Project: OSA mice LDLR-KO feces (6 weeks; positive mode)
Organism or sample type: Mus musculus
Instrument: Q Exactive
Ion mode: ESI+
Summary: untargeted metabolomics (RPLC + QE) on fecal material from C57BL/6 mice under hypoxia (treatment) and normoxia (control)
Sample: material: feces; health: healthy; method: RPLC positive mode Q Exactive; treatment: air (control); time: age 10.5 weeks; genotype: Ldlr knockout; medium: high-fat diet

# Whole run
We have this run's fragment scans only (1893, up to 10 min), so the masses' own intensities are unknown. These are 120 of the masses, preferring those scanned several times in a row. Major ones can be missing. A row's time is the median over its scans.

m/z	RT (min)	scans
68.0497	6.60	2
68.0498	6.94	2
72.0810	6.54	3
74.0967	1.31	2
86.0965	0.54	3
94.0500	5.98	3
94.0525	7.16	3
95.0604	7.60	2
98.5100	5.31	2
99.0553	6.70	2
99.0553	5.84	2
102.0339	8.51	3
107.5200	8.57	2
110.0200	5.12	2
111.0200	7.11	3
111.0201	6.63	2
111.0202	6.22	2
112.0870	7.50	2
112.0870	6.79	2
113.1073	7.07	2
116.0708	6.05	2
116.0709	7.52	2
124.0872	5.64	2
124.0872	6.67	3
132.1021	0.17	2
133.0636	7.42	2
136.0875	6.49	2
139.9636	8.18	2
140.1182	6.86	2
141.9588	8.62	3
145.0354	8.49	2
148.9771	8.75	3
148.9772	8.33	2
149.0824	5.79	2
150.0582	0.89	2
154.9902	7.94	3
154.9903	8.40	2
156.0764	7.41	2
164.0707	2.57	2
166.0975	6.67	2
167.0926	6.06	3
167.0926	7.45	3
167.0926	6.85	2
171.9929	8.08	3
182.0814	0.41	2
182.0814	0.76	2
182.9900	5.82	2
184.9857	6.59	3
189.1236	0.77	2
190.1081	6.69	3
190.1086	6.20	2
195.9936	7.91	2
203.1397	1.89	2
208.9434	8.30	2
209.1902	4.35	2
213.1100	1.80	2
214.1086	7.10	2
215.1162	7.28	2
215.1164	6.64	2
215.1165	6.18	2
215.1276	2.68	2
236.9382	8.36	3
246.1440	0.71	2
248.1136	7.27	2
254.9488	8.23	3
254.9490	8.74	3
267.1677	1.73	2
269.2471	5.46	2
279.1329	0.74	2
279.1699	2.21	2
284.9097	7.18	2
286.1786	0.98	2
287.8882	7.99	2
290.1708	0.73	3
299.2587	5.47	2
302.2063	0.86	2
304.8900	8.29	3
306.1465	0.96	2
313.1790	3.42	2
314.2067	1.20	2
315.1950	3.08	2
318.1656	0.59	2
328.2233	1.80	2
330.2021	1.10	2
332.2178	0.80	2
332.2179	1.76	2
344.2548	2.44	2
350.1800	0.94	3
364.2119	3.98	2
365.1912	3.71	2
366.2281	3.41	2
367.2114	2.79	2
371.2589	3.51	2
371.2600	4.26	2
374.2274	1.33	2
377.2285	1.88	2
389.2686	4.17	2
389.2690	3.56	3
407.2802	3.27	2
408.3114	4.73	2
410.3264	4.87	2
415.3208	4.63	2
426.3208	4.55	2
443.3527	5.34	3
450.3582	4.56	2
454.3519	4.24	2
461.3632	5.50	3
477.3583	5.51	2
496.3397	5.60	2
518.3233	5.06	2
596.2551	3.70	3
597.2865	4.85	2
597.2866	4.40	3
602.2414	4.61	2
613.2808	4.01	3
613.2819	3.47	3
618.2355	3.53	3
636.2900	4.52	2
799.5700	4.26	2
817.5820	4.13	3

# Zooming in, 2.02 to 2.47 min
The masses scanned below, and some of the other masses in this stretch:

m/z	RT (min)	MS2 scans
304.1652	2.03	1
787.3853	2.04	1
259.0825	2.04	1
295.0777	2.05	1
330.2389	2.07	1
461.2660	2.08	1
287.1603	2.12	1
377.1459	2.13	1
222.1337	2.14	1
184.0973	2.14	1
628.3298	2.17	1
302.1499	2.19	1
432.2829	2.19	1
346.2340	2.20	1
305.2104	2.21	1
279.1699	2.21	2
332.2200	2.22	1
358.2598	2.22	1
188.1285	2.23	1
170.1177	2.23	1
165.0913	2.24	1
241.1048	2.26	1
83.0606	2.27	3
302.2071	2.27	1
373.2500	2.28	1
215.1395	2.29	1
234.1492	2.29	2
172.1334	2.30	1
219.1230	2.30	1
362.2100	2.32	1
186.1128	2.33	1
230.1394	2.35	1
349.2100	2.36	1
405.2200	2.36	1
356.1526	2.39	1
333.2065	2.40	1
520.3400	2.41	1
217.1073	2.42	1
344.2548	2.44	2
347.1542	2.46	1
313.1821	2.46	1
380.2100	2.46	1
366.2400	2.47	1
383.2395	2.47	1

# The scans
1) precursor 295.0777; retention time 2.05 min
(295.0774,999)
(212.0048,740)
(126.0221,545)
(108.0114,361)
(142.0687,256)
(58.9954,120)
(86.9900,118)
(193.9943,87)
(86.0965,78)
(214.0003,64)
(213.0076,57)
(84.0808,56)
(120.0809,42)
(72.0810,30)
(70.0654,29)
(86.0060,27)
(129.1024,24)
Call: Likely formula C10H18N2O4S2 ([M+H]+, ion C10H19N2O4S2+).
Peaks: m/z 58.9954 C2H3S+; m/z 72.0810 C4H10N+; m/z 84.0808 C5H10N+; m/z 86.0965 C5H12N+; m/z 86.9900 C3H3OS+; m/z 108.0114 C2H6NO2S+; m/z 120.0809 C8H10N+; m/z 126.0221 C2H8NO3S+; m/z 142.0687 C7H12NS+; m/z 193.9943 C5H8NO3S2+; m/z 212.0048 C5H10NO4S2+ (C5H9N lost); m/z 214.0003 C8H8NO2S2+; m/z 295.0774 C10H19N2O4S2+ precursor
Possible structures for C10H18N2O4S2 [M+H]+ (probability): CCC(C)C1=NC(C(=O)NCCS(=O)(=O)O)CS1 (0.48); other (0.52)

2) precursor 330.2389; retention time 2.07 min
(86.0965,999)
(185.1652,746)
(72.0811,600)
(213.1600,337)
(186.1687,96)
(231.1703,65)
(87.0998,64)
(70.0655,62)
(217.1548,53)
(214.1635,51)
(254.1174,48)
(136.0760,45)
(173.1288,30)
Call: Likely formula C16H31N3O4 ([M+H]+, ion C16H32N3O4+).
Peaks: m/z 70.0655 C4H8N+; m/z 72.0811 C4H10N+; m/z 86.0965 C5H12N+; m/z 136.0760 C8H10NO+; m/z 185.1652 C10H21N2O+; m/z 213.1600 C11H21N2O2+; m/z 217.1548 C10H21N2O3+; m/z 231.1703 C11H23N2O3+ (C5H9NO lost)
Possible structures for C16H31N3O4 [M+H]+ (probability): Leu-Val-Val, CC(C)CC(N)C(=O)NC(C(=O)NC(C(=O)O)C(C)C)C(C)C (0.11); Ile-Val-Val, CCC(C)C(N)C(=O)NC(C(=O)NC(C(=O)O)C(C)C)C(C)C (0.05); Val-Ile-Val, CCC(C)C(NC(=O)C(N)C(C)C)C(=O)NC(C(=O)O)C(C)C (0.05); Val-Leu-Val, CC(C)CC(NC(=O)C(N)C(C)C)C(=O)NC(C(=O)O)C(C)C (0.03); other (0.76)

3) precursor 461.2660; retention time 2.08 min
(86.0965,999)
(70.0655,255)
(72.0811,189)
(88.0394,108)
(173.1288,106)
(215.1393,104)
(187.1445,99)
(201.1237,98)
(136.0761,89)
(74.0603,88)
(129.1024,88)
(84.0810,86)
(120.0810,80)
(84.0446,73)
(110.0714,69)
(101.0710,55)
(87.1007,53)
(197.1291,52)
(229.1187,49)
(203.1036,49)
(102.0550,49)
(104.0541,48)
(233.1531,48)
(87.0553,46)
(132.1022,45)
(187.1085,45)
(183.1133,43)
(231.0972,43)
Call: Fragments with one fitting formula: 120.0810 C8H10N+, 101.0710 C4H9N2O+, 88.0394 C3H6NO2+, 86.0965 C5H12N+, 84.0810 C5H10N+, 84.0446 C4H6NO+, 74.0603 C3H8NO+, 72.0811 C4H10N+, 70.0655 C4H8N+. Often a marker: 86.0965 (leucine or isoleucine immonium), 70.0655 (proline immonium); isomers are possible. No formula scored well. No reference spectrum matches.

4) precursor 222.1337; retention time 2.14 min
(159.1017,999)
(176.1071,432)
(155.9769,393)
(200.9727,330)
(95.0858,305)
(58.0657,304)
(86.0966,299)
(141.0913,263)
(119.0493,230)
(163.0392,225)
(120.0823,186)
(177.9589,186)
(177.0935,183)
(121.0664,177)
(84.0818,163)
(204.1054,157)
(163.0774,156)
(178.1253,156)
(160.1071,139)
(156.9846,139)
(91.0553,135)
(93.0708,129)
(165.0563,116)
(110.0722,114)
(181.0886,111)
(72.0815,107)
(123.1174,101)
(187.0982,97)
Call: Ion formula probably C9H20NO5+. This spectrum alone may not be enough to confirm it.

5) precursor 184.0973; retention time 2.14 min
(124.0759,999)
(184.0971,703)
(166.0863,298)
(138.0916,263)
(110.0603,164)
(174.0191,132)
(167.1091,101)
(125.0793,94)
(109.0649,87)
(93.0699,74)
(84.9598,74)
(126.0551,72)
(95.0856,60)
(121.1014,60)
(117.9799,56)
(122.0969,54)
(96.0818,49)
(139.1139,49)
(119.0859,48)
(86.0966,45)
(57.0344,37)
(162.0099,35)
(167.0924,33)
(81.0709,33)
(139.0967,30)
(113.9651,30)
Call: Likely formula C9H13NO3 ([M+H]+, ion C9H14NO3+).
Peaks: m/z 86.0966 C5H12N+ (C4H2O3 lost); m/z 93.0699 C7H9+ (C2H5NO3 lost); m/z 95.0856 C7H11+ (C2H3NO3 lost); m/z 96.0818 C6H10N+ (C3H4O3 lost); m/z 109.0649 C7H9O+ (C2H5NO2 lost); m/z 110.0603 C6H8NO+ (C3H6O2 lost); m/z 122.0969 C8H12N+ (CH2O3 lost); m/z 124.0759 C7H10NO+ (C2H4O2 lost); m/z 126.0551 C6H8NO2+ (C3H6O lost); m/z 138.0916 C8H12NO+ (CH2O2 lost); m/z 166.0863 C9H12NO2+ (H2O lost); m/z 184.0971 C9H14NO3+ precursor
Possible structures for C9H13NO3 [M+H]+ (probability): CC1(C)OC(=O)C2C(=O)NCCC21 (0.07); O=C(O)CC12CCCN1C(=O)CC2 (in silico) (0.04); other (0.89)

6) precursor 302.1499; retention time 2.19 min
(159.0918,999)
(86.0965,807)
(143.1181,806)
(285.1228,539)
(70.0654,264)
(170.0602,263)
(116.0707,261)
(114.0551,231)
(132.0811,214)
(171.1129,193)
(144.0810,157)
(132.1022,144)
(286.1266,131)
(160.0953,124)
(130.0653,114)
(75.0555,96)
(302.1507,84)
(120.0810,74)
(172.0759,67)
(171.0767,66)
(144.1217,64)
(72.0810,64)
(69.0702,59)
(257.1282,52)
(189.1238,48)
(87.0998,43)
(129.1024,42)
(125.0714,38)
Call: [M+H]+ of C16H19N3O3; probably trp-pro, NC(Cc1c[nH]c2ccccc12)C(=O)N1CCCC1C(=O)O or a near isomer.
Peaks: m/z 69.0702 C5H9+; m/z 70.0654 C4H8N+; m/z 72.0810 C4H10N+; m/z 75.0555 C2H7N2O+; m/z 86.0965 C5H12N+; m/z 114.0551 C5H8NO2+; m/z 116.0707 C5H10NO2+; m/z 120.0810 C8H10N+; m/z 129.1024 C6H13N2O+; m/z 130.0653 C9H8N+; m/z 132.0811 C9H10N+; m/z 132.1022 C6H14NO2+; m/z 143.1181 C7H15N2O+; m/z 144.0810 C10H10N+; m/z 159.0918 C10H11N2+; m/z 170.0602 C11H8NO+; m/z 171.0767 C7H11N2O3+; m/z 171.1129 C8H15N2O2+; m/z 172.0759 C11H10NO+; m/z 257.1282 C15H17N2O2+ (CH3NO lost); m/z 285.1228 C16H17N2O3+ (NH3 lost); m/z 302.1507 C16H20N3O3+ precursor

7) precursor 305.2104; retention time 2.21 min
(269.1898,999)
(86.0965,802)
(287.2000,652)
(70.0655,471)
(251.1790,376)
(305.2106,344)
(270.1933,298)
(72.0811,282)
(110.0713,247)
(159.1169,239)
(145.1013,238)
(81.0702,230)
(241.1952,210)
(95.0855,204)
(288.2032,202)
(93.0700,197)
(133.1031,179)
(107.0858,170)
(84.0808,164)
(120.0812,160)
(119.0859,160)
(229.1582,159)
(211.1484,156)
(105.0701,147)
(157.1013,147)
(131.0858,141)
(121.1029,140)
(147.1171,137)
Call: Mass differences fit H2O to 287.2000, 2 H2O to 269.1898, 3 H2O to 251.1790, CH2O2 + H2O to 241.1952. Fragments with one fitting formula: 159.1169 C12H15+, 157.1013 C12H13+, 147.1171 C11H15+, 145.1013 C11H13+, 131.0858 C10H11+, 119.0859 C9H11+, 107.0858 C8H11+, 105.0701 C8H9+, 95.0855 C7H11+, 93.0700 C7H9+, 86.0965 C5H12N+, 84.0808 C5H10N+, 81.0702 C6H9+, 72.0811 C4H10N+, 70.0655 C4H8N+. Often a marker: 86.0965 (leucine or isoleucine immonium), 84.0808 (lysine or pipecolate immonium), 70.0655 (proline immonium); isomers are possible. No formula scored well. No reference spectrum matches.

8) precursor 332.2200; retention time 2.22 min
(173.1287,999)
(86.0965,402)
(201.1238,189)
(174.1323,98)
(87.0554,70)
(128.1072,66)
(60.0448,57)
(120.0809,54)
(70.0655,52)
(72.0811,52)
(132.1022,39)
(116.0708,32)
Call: Tentatively Ser-Ile-Leu, CCC(C)C(NC(=O)C(N)CO)C(=O)NC(CC(C)C)C(=O)O or a related isomer (C15H29N3O5, [M+H]+). Class: Carboxylic acids and derivatives.
Peaks: m/z 60.0448 C2H6NO+; m/z 70.0655 C4H8N+; m/z 72.0811 C4H10N+; m/z 86.0965 C5H12N+; m/z 87.0554 C3H7N2O+; m/z 120.0809 C8H10N+; m/z 128.1072 C7H14NO+; m/z 173.1287 C8H17N2O2+; m/z 201.1238 C9H17N2O3+

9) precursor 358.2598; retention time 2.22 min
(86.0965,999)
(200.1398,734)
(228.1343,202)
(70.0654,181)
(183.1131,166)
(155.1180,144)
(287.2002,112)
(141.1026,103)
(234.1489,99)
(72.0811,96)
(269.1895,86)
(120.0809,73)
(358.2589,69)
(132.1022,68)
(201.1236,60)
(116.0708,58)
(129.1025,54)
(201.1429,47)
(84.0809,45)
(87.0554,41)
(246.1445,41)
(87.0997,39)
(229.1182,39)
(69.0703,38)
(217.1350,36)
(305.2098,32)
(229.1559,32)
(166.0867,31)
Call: Fragments with one fitting formula: 120.0809 C8H10N+, 116.0708 C5H10NO2+, 86.0965 C5H12N+, 72.0811 C4H10N+, 70.0654 C4H8N+. Often a marker: 86.0965 (leucine or isoleucine immonium), 70.0654 (proline immonium); isomers are possible. Formula candidates: C19H36NO5+, score 0.25. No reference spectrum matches.

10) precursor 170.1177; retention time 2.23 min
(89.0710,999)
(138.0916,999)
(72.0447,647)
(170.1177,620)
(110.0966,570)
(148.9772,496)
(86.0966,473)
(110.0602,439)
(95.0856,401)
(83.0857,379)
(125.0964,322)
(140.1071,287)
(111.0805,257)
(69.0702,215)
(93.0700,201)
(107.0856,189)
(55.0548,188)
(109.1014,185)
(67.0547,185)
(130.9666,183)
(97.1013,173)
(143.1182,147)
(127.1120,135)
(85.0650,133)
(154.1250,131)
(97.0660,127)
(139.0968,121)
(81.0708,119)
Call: Ion formula probably C9H16NO2+.
Peaks: m/z 55.0548 C4H7+; m/z 67.0547 C5H7+; m/z 69.0702 C5H9+; m/z 72.0447 C3H6NO+ (C6H10O lost); m/z 81.0708 C6H9+ (C3H7NO2 lost); m/z 83.0857 C6H11+ (C3H5NO2 lost); m/z 85.0650 C5H9O+ (C4H7NO lost); m/z 86.0966 C5H12N+ (C4H4O2 lost); m/z 93.0700 C7H9+ (C2H7NO2 lost); m/z 95.0856 C7H11+ (C2H5NO2 lost); m/z 97.0660 C6H9O+ (C3H7NO lost); m/z 97.1013 C7H13+ (C2H3NO2 lost); m/z 107.0856 C8H11+ (CH5NO2 lost); m/z 109.1014 C8H13+ (CH3NO2 lost); m/z 110.0602 C6H8NO+ (C3H8O lost); m/z 110.0966 C7H12N+ (C2H4O2 lost); m/z 111.0805 C7H11O+ (C2H5NO lost); m/z 125.0964 C8H13O+ (CH3NO lost); m/z 127.1120 C8H15O+ (HNCO lost); m/z 138.0916 C8H12NO+ (CH4O lost); m/z 140.1071 C8H14NO+ (CH2O lost); m/z 170.1177 C9H16NO2+ precursor

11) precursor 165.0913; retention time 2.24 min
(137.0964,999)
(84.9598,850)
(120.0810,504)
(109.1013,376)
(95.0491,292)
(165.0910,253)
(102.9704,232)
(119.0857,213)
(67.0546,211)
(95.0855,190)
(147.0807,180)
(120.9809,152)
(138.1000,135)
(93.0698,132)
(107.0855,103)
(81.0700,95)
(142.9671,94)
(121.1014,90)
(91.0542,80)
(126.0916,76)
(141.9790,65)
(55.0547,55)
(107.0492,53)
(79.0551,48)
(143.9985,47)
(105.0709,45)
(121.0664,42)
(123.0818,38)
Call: Mass differences fit H2O to 147.0807, CO to 137.0964, CH2O2 to 119.0857. Fragments with one fitting formula: 121.1014 C9H13+, 120.0810 C8H10N+, 119.0857 C9H11+, 109.1013 C8H13+, 107.0855 C8H11+, 95.0855 C7H11+, 93.0698 C7H9+, 91.0542 C7H7+, 81.0700 C6H9+, 67.0546 C5H7+, 55.0547 C4H7+. Often a marker: 120.0810 (phenylalanine immonium); isomers are possible. No formula scored well. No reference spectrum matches.

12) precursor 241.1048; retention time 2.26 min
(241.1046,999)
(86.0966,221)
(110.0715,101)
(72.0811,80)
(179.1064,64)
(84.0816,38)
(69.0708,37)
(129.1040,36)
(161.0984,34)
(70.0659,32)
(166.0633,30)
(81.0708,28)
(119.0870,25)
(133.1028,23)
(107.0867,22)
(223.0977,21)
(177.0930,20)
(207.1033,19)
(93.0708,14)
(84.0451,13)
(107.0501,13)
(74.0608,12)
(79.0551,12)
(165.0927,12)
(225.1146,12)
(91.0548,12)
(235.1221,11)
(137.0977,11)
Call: Fragments with one fitting formula: 91.0548 C7H7+, 86.0966 C5H12N+, 84.0451 C4H6NO+, 81.0708 C6H9+, 79.0551 C6H7+, 74.0608 C3H8NO+, 72.0811 C4H10N+, 69.0708 C5H9+. Often a marker: 86.0966 (leucine or isoleucine immonium); isomers are possible. No formula scored well. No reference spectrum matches.

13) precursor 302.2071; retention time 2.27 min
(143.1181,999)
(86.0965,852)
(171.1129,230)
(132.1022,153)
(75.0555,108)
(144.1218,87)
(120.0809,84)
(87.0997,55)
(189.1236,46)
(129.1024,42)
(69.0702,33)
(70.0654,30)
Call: Likely formula C14H27N3O4 ([M+H]+, ion C14H28N3O4+).
Peaks: m/z 75.0555 C2H7N2O+; m/z 86.0965 C5H12N+; m/z 120.0809 C8H10N+; m/z 129.1024 C6H13N2O+; m/z 132.1022 C6H14NO2+; m/z 143.1181 C7H15N2O+; m/z 171.1129 C8H15N2O2+; m/z 189.1236 C8H17N2O3+
Possible structures for C14H27N3O4 [M+H]+ (probability): Gly-Ile-Ile, CCC(C)C(NC(=O)C(NC(=O)CN)C(C)CC)C(=O)O (0.17); Gly-Leu-Ile, CCC(C)C(NC(=O)C(CC(C)C)NC(=O)CN)C(=O)O (0.05); Gly-Ile-Leu, CCC(C)C(NC(=O)CN)C(=O)NC(CC(C)C)C(=O)O (0.04); other (0.74)

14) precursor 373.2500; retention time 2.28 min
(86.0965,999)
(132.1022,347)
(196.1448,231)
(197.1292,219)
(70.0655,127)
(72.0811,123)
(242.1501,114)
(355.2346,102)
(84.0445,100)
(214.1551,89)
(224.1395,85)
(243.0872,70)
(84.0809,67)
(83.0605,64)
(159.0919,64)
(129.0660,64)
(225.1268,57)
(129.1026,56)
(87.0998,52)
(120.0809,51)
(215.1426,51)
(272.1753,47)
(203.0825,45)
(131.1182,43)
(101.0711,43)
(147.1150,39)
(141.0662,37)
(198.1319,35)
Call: Fragments with one fitting formula: 159.0919 C10H11N2+, 120.0809 C8H10N+, 86.0965 C5H12N+, 84.0809 C5H10N+, 84.0445 C4H6NO+, 83.0605 C4H7N2+, 72.0811 C4H10N+, 70.0655 C4H8N+. Often a marker: 86.0965 (leucine or isoleucine immonium); isomers are possible. Formula candidates: C22H33N2O3+, score 0.13. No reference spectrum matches. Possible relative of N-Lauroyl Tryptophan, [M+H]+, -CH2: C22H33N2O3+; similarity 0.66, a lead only.

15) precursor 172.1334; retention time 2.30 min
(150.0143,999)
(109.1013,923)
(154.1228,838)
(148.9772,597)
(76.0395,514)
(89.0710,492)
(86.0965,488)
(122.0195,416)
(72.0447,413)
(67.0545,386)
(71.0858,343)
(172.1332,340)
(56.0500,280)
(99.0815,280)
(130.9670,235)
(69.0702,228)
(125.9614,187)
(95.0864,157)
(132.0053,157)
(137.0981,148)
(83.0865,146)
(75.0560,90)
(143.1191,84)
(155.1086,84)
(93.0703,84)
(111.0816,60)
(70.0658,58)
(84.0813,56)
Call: Likely formula C9H17NO2 ([M+H]+, ion C9H18NO2+).
Peaks: m/z 56.0500 C3H6N+; m/z 67.0545 C5H7+; m/z 69.0702 C5H9+; m/z 70.0658 C4H8N+; m/z 71.0858 C5H11+; m/z 72.0447 C3H6NO+; m/z 76.0395 C2H6NO2+ (C7H12 lost); m/z 83.0865 C6H11+ (C3H7NO2 lost); m/z 84.0813 C5H10N+ (C4H8O2 lost); m/z 86.0965 C5H12N+ (C4H6O2 lost); m/z 93.0703 C7H9+; m/z 95.0864 C7H11+ (C2H7NO2 lost); m/z 99.0815 C6H11O+ (C3H7NO lost); m/z 109.1013 C8H13+ (CH5NO2 lost); m/z 111.0816 C7H11O+ (C2H7NO lost); m/z 154.1228 C9H16NO+ (H2O lost); m/z 172.1332 C9H18NO2+ precursor
Possible structures for C9H17NO2 [M+H]+ (probability): gabapentin, NCC1(CC(=O)O)CCCCC1 (0.33); other (0.67)

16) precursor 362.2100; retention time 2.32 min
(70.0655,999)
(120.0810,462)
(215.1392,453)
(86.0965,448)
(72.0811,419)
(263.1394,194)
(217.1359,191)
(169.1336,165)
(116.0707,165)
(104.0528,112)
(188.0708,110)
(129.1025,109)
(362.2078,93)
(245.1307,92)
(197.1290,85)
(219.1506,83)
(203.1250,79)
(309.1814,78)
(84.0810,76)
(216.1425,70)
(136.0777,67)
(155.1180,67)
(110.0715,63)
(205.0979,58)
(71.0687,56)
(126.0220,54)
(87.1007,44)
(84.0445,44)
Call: Likely formula C19H27N3O4 ([M+H]+, ion C19H28N3O4+).
Peaks: m/z 70.0655 C4H8N+; m/z 72.0811 C4H10N+; m/z 84.0445 C4H6NO+; m/z 84.0810 C5H10N+; m/z 86.0965 C5H12N+; m/z 110.0715 C5H8N3+; m/z 116.0707 C5H10NO2+; m/z 120.0810 C8H10N+; m/z 129.1025 C6H13N2O+; m/z 155.1180 C8H15N2O+; m/z 169.1336 C9H17N2O+; m/z 188.0708 C11H10NO2+; m/z 197.1290 C10H17N2O2+; m/z 205.0979 C11H13N2O2+; m/z 215.1392 C10H19N2O3+; m/z 219.1506 C13H19N2O+; m/z 263.1394 C14H19N2O3+ (C5H9NO lost); m/z 309.1814 C16H25N2O4+ (C3H3N lost); m/z 362.2078 C19H28N3O4+ precursor
Possible structures for C19H27N3O4 [M+H]+ (probability): Pro-Phe-Val, CC(C)C(NC(=O)C(Cc1ccccc1)NC(=O)C1CCCN1)C(=O)O (0.09); Phe-Pro-Val, CC(C)C(NC(=O)C1CCCN1C(=O)C(N)Cc1ccccc1)C(=O)O (0.03); other (0.88)

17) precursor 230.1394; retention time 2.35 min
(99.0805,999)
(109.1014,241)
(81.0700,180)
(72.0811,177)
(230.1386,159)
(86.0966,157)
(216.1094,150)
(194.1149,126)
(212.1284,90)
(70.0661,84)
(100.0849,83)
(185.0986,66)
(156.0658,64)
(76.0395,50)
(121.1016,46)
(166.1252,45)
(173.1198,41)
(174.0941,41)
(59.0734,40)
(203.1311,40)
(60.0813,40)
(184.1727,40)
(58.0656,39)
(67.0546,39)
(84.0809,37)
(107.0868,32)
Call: Likely formula C11H19NO4 ([M+H]+, ion C11H20NO4+).
Peaks: m/z 70.0661 C4H8N+; m/z 72.0811 C4H10N+; m/z 76.0395 C2H6NO2+; m/z 81.0700 C6H9+; m/z 86.0966 C5H12N+; m/z 99.0805 C6H11O+; m/z 109.1014 C8H13+; m/z 121.1016 C9H13+; m/z 156.0658 C7H10NO3+ (C4H10O lost); m/z 212.1284 C11H18NO3+ (H2O lost); m/z 230.1386 C11H20NO4+ precursor

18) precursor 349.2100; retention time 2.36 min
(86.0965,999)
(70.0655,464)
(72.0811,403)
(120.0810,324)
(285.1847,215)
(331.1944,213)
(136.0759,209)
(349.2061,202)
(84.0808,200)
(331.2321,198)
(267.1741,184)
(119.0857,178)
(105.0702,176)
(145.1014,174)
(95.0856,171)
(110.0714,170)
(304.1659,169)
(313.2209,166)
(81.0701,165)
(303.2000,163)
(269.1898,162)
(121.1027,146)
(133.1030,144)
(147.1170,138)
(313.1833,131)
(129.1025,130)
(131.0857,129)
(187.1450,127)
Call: Ion formula probably C17H30N2NaO4+. Another ion of the same compound would help confirm this.
Peaks: m/z 70.0655 C4H8N+; m/z 72.0811 C4H10N+; m/z 81.0701 C6H9+; m/z 84.0808 C5H10N+; m/z 86.0965 C5H12N+; m/z 95.0856 C7H11+; m/z 105.0702 C8H9+; m/z 119.0857 C9H11+; m/z 120.0810 C8H10N+; m/z 129.1025 C6H13N2O+; m/z 131.0857 C10H11+; m/z 136.0759 C8H10NO+; m/z 145.1014 C11H13+; m/z 147.1170 C11H15+; m/z 304.1659 C16H25NaO4+•; m/z 349.2061 C17H30N2NaO4+ precursor

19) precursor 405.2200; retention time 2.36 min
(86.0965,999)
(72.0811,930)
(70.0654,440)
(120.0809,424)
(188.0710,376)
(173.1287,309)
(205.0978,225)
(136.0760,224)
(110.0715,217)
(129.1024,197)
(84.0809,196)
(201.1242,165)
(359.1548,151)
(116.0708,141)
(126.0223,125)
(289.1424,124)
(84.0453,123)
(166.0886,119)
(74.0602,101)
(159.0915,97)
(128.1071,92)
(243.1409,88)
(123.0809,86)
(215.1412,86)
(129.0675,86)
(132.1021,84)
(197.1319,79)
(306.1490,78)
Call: Fragments with one fitting formula: 159.0915 C10H11N2+, 120.0809 C8H10N+, 116.0708 C5H10NO2+, 86.0965 C5H12N+, 84.0809 C5H10N+, 84.0453 C4H6NO+, 74.0602 C3H8NO+, 72.0811 C4H10N+, 70.0654 C4H8N+. Often a marker: 120.0809 (phenylalanine immonium), 86.0965 (leucine or isoleucine immonium), 84.0809 (lysine or pipecolate immonium); isomers are possible. Formula candidates: C22H33N2O3S+, score 0.25. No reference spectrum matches.

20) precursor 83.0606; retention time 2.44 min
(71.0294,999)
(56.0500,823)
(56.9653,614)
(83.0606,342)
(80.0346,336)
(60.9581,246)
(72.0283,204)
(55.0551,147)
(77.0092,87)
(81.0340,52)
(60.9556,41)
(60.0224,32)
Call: Composition C4H7N2+; not identified further. This scan alone may not settle the call. Much of the strong signal is not assigned to this ion.

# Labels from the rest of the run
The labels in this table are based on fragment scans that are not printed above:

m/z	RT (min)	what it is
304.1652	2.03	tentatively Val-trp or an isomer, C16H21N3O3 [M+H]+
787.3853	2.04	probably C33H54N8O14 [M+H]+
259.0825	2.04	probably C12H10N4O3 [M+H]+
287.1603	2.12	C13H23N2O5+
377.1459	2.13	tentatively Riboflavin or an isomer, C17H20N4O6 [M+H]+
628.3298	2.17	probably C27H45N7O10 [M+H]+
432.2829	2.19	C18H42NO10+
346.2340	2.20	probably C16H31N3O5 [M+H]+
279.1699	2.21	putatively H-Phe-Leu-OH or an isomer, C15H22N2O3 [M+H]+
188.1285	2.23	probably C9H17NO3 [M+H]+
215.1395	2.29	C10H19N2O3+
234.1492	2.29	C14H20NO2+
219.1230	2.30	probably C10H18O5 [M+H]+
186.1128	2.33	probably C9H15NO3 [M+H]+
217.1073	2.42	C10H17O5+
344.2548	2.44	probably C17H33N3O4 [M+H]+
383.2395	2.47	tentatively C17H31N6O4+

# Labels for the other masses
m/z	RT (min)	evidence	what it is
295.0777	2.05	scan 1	probably C10H18N2O4S2 [M+H]+
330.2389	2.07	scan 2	probably C16H31N3O4 [M+H]+
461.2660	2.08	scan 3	unlabelled
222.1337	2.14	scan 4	tentatively C9H20NO5+
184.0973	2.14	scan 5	probably C9H13NO3 [M+H]+
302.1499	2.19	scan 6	likely trp-pro or an isomer, C16H19N3O3 [M+H]+
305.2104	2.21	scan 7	unlabelled
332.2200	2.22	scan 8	tentatively Ser-Ile-Leu or an isomer, C15H29N3O5 [M+H]+
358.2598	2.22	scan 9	unlabelled
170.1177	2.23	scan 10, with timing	probably [M+H-H2O]+ of the molecule that gives 188.1285 (C9H17NO3)
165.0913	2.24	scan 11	unlabelled
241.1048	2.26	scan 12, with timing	probably [M+Na]+ of the molecule that gives 219.1230 (C10H18O5)
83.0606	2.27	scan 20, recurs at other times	probably C4H7N2+ (the spectrum may be mixed) (perhaps background, or a peak's tail)
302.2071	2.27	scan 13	probably C14H27N3O4 [M+H]+
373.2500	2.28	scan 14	unlabelled
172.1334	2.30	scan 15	probably C9H17NO2 [M+H]+
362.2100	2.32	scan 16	probably C19H27N3O4 [M+H]+
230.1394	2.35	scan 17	probably C11H19NO4 [M+H]+
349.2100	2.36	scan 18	tentatively C17H30N2NaO4+
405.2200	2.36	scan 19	unlabelled
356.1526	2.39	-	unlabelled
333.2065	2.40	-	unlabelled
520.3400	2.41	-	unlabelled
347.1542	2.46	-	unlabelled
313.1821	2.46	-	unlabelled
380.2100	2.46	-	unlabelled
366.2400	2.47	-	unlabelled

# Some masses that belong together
- At 2.23 min, 2 masses probably come from one molecule, C9H17NO3: 188.1285 [M+H]+ and 170.1177 [M+H-H2O]+.
- At 2.30 min, 2 masses probably come from one molecule, C10H18O5: 219.1230 [M+H]+ and 241.1048 [M+Na]+.